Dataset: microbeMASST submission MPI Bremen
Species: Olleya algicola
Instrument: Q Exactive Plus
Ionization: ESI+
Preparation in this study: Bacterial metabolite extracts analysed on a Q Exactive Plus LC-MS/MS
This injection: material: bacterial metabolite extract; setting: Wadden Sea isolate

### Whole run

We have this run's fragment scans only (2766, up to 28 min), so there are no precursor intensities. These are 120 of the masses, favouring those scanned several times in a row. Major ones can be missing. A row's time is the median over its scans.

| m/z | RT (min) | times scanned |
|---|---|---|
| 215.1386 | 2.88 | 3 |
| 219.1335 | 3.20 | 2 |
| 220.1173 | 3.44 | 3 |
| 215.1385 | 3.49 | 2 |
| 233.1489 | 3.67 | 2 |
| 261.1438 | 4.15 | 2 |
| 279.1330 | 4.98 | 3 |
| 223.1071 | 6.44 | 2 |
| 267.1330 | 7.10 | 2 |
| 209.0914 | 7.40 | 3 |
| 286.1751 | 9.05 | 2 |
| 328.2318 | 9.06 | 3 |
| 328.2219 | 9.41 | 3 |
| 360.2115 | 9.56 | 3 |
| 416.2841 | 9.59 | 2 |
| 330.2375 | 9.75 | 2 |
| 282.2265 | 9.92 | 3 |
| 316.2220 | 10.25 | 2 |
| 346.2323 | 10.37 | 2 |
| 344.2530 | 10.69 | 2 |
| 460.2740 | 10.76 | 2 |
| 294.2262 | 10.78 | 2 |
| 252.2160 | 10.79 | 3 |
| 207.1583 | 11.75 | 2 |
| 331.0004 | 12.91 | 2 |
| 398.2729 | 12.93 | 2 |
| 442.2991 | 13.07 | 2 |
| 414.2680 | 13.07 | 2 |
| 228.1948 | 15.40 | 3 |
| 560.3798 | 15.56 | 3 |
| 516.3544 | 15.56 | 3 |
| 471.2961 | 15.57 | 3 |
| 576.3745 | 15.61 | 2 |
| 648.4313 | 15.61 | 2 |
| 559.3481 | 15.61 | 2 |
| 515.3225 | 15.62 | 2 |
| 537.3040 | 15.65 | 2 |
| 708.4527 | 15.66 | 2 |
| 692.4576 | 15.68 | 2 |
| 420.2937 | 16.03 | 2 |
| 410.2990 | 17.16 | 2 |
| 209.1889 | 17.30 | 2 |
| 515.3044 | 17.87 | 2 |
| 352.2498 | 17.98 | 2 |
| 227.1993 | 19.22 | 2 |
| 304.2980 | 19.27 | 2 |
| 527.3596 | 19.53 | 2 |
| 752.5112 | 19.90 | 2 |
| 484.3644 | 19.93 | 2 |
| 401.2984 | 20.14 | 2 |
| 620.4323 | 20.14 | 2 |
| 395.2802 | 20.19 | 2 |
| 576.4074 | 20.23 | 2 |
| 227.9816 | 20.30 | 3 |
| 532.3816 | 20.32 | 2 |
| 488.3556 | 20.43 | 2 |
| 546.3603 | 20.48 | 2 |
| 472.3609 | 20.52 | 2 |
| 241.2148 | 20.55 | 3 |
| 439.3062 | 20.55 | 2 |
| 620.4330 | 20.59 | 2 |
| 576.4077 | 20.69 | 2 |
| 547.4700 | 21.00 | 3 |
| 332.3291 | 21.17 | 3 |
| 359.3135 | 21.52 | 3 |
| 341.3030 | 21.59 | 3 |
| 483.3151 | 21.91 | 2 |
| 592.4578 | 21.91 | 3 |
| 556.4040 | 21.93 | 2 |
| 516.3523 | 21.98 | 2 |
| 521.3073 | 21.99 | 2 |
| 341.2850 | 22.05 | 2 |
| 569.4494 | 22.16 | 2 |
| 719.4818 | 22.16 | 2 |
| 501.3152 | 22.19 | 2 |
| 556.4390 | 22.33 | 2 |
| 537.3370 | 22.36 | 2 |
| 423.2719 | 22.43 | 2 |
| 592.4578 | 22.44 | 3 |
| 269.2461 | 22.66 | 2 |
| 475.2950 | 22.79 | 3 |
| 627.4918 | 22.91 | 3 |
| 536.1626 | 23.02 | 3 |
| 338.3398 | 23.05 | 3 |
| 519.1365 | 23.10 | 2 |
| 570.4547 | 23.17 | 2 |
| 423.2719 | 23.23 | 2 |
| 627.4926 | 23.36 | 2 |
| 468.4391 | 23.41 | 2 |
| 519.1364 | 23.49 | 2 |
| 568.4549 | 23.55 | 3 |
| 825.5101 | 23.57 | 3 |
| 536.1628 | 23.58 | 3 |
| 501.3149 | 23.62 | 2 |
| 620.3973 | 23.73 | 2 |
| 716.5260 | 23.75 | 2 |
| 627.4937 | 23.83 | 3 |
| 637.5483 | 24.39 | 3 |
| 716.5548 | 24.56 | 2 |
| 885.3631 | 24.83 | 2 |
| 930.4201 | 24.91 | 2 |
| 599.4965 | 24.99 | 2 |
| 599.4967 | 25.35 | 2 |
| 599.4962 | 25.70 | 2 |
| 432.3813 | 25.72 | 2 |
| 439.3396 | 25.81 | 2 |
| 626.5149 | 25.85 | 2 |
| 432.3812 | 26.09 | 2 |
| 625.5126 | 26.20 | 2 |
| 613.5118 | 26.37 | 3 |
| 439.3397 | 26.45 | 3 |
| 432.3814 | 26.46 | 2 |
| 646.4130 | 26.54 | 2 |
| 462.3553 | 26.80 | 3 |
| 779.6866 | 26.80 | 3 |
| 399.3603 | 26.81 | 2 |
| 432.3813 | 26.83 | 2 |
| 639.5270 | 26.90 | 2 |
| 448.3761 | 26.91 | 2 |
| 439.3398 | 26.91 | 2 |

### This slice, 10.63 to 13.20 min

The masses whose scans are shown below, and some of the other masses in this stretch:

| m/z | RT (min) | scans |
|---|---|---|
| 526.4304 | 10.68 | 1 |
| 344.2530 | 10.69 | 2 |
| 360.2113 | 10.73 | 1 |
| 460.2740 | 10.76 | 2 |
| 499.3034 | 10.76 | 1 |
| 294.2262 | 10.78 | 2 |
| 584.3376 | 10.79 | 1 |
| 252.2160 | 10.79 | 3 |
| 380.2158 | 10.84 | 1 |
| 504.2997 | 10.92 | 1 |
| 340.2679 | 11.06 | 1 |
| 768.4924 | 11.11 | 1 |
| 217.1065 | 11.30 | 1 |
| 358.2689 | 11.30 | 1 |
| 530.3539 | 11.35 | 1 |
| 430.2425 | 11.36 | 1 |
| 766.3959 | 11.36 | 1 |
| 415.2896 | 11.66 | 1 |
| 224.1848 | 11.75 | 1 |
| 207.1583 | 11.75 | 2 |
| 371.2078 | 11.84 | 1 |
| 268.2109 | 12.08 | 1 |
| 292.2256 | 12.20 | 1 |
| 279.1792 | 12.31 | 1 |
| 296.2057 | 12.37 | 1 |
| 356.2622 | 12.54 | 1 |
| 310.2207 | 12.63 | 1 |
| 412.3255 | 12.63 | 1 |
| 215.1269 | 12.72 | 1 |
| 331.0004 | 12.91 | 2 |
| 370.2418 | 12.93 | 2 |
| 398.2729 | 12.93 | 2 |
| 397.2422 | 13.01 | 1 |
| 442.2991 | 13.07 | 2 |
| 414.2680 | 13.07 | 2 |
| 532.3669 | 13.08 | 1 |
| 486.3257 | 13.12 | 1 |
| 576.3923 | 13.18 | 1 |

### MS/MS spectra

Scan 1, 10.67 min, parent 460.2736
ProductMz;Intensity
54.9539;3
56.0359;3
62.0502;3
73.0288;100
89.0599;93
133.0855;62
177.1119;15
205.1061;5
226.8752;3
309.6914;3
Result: Ion C19H42NO11+, likely [M+NH4]+ of C19H38O11; structure open. (p = 0.96). Class: Carboxylic acids and derivatives.
Peak assignments: 73.0288 C3H5O2+; 89.0599 C4H9O2+; 133.0855 C6H13O3+; 177.1119 C8H17O4+; 205.1061 C9H17O5+
Structure candidates for C19H38O11 [M+NH4]+, most likely first: O=COCCOCCOCCOCCOCCOCCOCCOCCOCCO (in silico): 0.21; other: 0.79

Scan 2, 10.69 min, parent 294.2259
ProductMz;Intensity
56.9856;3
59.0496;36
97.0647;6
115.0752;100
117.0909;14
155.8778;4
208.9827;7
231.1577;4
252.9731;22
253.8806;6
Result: Ion C14H32NO5+, likely [M+NH4]+ of C14H28O5; structure open. (p = 0.95).
Peak assignments: 59.0496 C3H7O+; 97.0647 C6H9O+; 115.0752 C6H11O2+; 117.0909 C6H13O2+; 231.1577 C12H23O4+

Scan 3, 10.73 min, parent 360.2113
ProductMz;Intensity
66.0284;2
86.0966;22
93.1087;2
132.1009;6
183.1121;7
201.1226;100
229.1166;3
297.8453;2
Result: Ion C16H30N3O6+, likely [M+H]+ of C16H29N3O6; structure open. (p = 0.98). Class: Polypeptides.
Peak assignments: 86.0966 C5H12N+; 132.1009 C6H14NO2+; 183.1121 C9H15N2O2+; 201.1226 C9H17N2O3+
Structure candidates for C16H29N3O6 [M+H]+, most likely first: Asp-Ile-Ile, CCC(C)C(NC(=O)C(NC(=O)C(N)CC(=O)O)C(C)CC)C(=O)O: 0.11; Asp-Leu-Ile, CCC(C)C(NC(=O)C(CC(C)C)NC(=O)C(N)CC(=O)O)C(=O)O: 0.08; Asp-Leu-Leu, CC(C)CC(NC(=O)C(CC(C)C)NC(=O)C(N)CC(=O)O)C(=O)O: 0.07; Asp-Ile-Leu, CCC(C)C(NC(=O)C(N)CC(=O)O)C(=O)NC(CC(C)C)C(=O)O: 0.07; other: 0.67

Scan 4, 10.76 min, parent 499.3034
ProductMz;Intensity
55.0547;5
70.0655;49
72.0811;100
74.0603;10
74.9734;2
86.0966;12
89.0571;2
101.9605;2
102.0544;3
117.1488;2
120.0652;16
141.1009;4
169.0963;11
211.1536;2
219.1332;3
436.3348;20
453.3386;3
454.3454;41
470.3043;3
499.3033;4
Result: By mass alone: 120.0652 C4H10NO3+, 86.0966 C5H12N+, 74.0603 C3H8NO+, 72.0811 C4H10N+, 70.0655 C4H8N+. Possible markers: 70.0655 (proline immonium).

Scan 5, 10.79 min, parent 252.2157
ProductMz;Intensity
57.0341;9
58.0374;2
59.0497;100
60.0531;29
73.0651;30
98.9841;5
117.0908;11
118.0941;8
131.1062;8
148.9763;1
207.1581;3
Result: Ion C12H30NO4+, likely [M+NH4]+ of C12H26O4; structure open. (p = 0.93). Class: Organooxygen compounds.
Peak assignments: 57.0341 C3H5O+; 59.0497 C3H7O+; 73.0651 C4H9O+; 117.0908 C6H13O2+; 131.1062 C7H15O2+

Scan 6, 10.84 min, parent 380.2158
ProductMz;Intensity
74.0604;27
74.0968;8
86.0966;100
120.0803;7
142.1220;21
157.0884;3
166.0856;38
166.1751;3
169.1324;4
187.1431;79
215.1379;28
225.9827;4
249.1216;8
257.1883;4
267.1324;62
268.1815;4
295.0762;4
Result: [M+H]+ of C19H29N3O5; a weak lead is Ile-Thr-Phe, CCC(C)C(N)C(=O)NC(C(=O)NC(Cc1ccccc1)C(=O)O)C(C)O or something close to it. (p = 0.57). Class: Polypeptides.
Peak assignments: 74.0604 C3H8NO+; 74.0968 C4H12N+; 86.0966 C5H12N+; 120.0803 C8H10N+; 142.1220 C8H16NO+; 166.0856 C9H12NO2+; 169.1324 C9H17N2O+; 187.1431 C9H19N2O2+; 215.1379 C10H19N2O3+; 267.1324 C13H19N2O4+; 268.1815 C17H22N3+

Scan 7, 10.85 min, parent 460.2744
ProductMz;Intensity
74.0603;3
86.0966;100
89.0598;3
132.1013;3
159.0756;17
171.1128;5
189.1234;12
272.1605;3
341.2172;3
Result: Best ion formula, uncertain: C20H38N5O7+. (p = 0.81).
Peak assignments: 86.0966 C5H12N+; 159.0756 C6H11N2O3+; 171.1128 C8H15N2O2+; 189.1234 C8H17N2O3+

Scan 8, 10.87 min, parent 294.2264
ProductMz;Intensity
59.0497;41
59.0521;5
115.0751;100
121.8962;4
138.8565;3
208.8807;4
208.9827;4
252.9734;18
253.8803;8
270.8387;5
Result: By mass alone: 59.0497 C3H7O+. Tentative formulas, best first: C14H32NO5+ 0.38.

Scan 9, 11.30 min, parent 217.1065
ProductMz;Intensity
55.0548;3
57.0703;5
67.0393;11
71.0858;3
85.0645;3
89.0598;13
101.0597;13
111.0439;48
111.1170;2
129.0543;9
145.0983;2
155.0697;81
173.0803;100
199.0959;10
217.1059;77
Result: Best ion formula, uncertain: C10H17O5+. This scan alone may not settle the call. (p = 0.76).
Peak assignments: 57.0703 C4H9+; 89.0598 C4H9O2+; 101.0597 C5H9O2+; 111.0439 C6H7O2+; 129.0543 C6H9O3+ loss of C4H8O2; 155.0697 C8H11O3+ loss of C2H6O2; 173.0803 C8H13O4+ loss of C2H4O; 199.0959 C10H15O4+ loss of H2O; 217.1059 C10H17O5+ precursor
Structure candidates for C10H16O5 [M+H]+, most likely first: Lactone G (AA-DEG), O=C1CCCCC(=O)OCCOCCO1: 0.45; other: 0.55

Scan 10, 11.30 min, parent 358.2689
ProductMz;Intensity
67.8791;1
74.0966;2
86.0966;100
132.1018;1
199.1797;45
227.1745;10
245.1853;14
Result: Ion C18H36N3O4+, likely [M+H]+ of C18H35N3O4; structure open. (p = 0.99).
Peak assignments: 86.0966 C5H12N+; 199.1797 C11H23N2O+; 227.1745 C12H23N2O2+; 245.1853 C12H25N2O3+
Structure candidates for C18H35N3O4 [M+H]+, most likely first: Leu-leu-leu, CC(C)CC(N)C(=O)NC(CC(C)C)C(=O)NC(CC(C)C)C(=O)O: 0.15; Ile-Ile-Ile, CCC(C)C(N)C(=O)NC(C(=O)NC(C(=O)O)C(C)CC)C(C)CC: 0.04; other: 0.81

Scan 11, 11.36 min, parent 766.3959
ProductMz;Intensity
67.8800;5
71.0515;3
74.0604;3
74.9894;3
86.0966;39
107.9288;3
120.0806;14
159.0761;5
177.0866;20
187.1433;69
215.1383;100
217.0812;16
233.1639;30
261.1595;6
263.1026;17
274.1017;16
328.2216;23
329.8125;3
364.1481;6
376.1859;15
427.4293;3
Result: By mass alone: 159.0761 C6H11N2O3+, 120.0806 C8H10N+, 86.0966 C5H12N+. Possible markers: 86.0966 (leucine or isoleucine immonium).

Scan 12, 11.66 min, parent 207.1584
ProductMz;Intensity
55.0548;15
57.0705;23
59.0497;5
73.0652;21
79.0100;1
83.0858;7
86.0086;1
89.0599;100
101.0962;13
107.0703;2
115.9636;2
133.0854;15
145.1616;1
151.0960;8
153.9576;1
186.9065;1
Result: Triethylene glycol monobutyl ether, CCCCOCCOCCOCCO; C10H22O4, [M+H]+. No standard was run. (p = 0.90). Class: Organooxygen compounds.
Peak assignments: 55.0548 C4H7+; 57.0705 C4H9+; 59.0497 C3H7O+; 73.0652 C4H9O+; 83.0858 C6H11+; 89.0599 C4H9O2+; 101.0962 C6H13O+; 133.0854 C6H13O3+ loss of C4H10O; 151.0960 C6H15O4+ loss of C4H8
Structure candidates for C10H22O4 [M+H]+, most likely first: Triethylene glycol monobutyl ether, CCCCOCCOCCOCCO: 0.90; other: 0.10

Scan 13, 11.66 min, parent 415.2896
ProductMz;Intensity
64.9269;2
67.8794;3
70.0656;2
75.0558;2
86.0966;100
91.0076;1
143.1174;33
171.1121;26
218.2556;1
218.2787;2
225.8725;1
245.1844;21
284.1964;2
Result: [M+H]+ of C20H38N4O5; a weak lead is CC(C)CC(NC(=O)C(CC(C)C)NC(=O)C(NC(=O)C(C)N)C(C)C)C(=O)O or something close to it. (p = 0.51). Class: Polypeptides.
Peak assignments: 86.0966 C5H12N+; 143.1174 C7H15N2O+; 171.1121 C8H15N2O2+; 245.1844 C12H25N2O3+

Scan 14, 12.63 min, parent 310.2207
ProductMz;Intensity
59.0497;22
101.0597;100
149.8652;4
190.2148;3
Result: Best ion formula, uncertain: C14H32NO6+. (p = 0.87).
Peak assignments: 59.0497 C3H7O+; 101.0597 C5H9O2+

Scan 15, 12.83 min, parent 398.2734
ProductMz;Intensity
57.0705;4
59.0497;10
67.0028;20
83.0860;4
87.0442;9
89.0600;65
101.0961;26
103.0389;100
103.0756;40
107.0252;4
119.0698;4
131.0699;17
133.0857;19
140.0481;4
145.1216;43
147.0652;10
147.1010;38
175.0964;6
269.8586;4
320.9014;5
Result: Ion C18H40NO8+, likely [M+NH4]+ of C18H36O8; structure open. (p = 0.98). Class: Carboxylic acids and derivatives.
Peak assignments: 57.0705 C4H9+; 59.0497 C3H7O+; 87.0442 C4H7O2+; 89.0600 C4H9O2+; 101.0961 C6H13O+; 103.0389 C4H7O3+; 103.0756 C5H11O2+; 131.0699 C6H11O3+; 133.0857 C6H13O3+; 145.1216 C8H17O2+; 147.0652 C6H11O4+; 147.1010 C7H15O3+; 175.0964 C8H15O4+

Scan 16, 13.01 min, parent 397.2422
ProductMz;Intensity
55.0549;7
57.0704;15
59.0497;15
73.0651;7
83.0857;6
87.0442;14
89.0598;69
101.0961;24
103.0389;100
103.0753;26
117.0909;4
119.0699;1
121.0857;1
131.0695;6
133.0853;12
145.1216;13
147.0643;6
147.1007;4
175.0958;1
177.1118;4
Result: Likely CCCCOCCOCCOCCOCCOCCOCCOCC(=O)O (C18H36O9, [M+H]+). (p = 0.74). Class: Carboxylic acids and derivatives.
Peak assignments: 55.0549 C4H7+; 57.0704 C4H9+; 59.0497 C3H7O+; 73.0651 C4H9O+; 83.0857 C6H11+; 87.0442 C4H7O2+; 89.0598 C4H9O2+; 101.0961 C6H13O+; 103.0389 C4H7O3+; 103.0753 C5H11O2+; 117.0909 C6H13O2+; 131.0695 C6H11O3+; 133.0853 C6H13O3+; 145.1216 C8H17O2+; 147.0643 C6H11O4+; 147.1007 C7H15O3+; 177.1118 C8H17O4+
Structure candidates for C18H36O9 [M+H]+, most likely first: CCCCOCCOCCOCCOCCOCCOCCOCC(=O)O: 0.74; other: 0.26

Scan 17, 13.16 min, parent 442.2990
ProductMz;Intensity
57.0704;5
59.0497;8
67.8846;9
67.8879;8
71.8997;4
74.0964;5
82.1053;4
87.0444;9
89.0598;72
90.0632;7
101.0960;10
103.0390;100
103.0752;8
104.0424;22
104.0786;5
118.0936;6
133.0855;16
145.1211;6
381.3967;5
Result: Ion C20H44NO9+, likely [M+NH4]+ of C20H40O9; structure open. (p = 0.97). Class: Carboxylic acids and derivatives.
Peak assignments: 57.0704 C4H9+; 59.0497 C3H7O+; 87.0444 C4H7O2+; 89.0598 C4H9O2+; 101.0960 C6H13O+; 103.0390 C4H7O3+; 103.0752 C5H11O2+; 133.0855 C6H13O3+

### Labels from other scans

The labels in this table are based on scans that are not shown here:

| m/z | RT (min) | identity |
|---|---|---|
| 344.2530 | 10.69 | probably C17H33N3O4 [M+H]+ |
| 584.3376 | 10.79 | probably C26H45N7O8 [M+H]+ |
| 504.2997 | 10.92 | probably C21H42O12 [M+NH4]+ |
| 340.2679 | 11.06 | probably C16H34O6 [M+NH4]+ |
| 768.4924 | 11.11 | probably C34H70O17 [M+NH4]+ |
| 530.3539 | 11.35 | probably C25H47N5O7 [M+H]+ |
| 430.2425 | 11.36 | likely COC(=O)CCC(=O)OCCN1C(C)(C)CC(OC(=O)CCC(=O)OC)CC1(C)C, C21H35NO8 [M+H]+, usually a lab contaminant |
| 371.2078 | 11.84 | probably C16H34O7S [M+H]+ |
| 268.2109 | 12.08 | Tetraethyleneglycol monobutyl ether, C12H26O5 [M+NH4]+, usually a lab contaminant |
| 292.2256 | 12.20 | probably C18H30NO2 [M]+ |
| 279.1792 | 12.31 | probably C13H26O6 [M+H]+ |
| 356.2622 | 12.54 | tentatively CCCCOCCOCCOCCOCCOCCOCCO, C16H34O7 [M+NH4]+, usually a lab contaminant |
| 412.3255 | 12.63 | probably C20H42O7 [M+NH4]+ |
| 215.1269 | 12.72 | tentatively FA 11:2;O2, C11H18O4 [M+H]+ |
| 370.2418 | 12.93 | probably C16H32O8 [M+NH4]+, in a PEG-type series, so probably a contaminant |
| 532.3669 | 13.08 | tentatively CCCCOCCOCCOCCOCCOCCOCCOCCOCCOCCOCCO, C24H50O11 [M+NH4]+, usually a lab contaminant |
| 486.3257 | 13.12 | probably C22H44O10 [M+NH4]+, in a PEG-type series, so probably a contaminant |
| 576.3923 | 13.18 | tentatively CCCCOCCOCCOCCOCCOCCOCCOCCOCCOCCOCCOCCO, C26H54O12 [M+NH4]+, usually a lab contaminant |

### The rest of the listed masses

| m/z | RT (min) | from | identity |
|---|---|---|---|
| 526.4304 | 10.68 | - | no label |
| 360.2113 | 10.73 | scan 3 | probably C16H29N3O6 [M+H]+ |
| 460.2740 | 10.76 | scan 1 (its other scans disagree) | probably C19H38O11 [M+NH4]+ |
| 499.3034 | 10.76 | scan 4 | no label |
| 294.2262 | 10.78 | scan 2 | probably C14H28O5 [M+NH4]+ |
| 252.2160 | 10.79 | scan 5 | probably C12H26O4 [M+NH4]+ |
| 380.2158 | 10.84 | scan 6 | tentatively Ile-Thr-Phe or an isomer, C19H29N3O5 [M+H]+ |
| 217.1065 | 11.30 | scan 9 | tentatively C10H17O5+ |
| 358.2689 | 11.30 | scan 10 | probably C18H35N3O4 [M+H]+ |
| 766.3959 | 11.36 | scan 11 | no label |
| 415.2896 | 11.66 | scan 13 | tentatively CC(C)CC(NC(=O)C(CC(C)C)NC(=O)C(NC(=O)C(C)N)C(C)C)C(=O)O or an isomer, C20H38N4O5 [M+H]+ |
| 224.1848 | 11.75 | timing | probably [M+NH4]+ of the molecule that gives 207.1583 (Triethylene glycol monobutyl ether), usually a lab contaminant |
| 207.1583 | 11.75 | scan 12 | Triethylene glycol monobutyl ether, C10H22O4 [M+H]+, usually a lab contaminant |
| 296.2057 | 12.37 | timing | probably [M+NH4]+ of the molecule that gives 279.1792 (C13H26O6) |
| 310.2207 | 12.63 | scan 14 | tentatively C14H32NO6+, in a PEG-type series, so probably a contaminant |
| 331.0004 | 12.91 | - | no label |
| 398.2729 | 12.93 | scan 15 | probably C18H36O8 [M+NH4]+, in a PEG-type series, so probably a contaminant |
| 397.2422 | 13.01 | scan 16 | likely CCCCOCCOCCOCCOCCOCCOCCOCC(=O)O, C18H36O9 [M+H]+, usually a lab contaminant |
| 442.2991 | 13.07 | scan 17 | probably C20H40O9 [M+NH4]+, in a PEG-type series, so probably a contaminant |
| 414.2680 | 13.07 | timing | probably [M+NH4]+ of the molecule that gives 397.2422 (likely CCCCOCCOCCOCCOCCOCCOCCOCC(=O)O), usually a lab contaminant |

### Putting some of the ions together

- At 11.75 min, 2 masses probably come from one molecule, Triethylene glycol monobutyl ether (C10H22O4), usually a lab contaminant: 207.1583 [M+H]+ and 224.1848 [M+NH4]+.
- At 12.31 min, 2 masses probably come from one molecule, C13H26O6: 279.1792 [M+H]+ and 296.2057 [M+NH4]+.
- At 13.01 min, 2 masses probably come from one molecule, likely CCCCOCCOCCOCCOCCOCCOCCOCC(=O)O (C18H36O9), usually a lab contaminant: 397.2422 [M+H]+ and 414.2680 [M+NH4]+.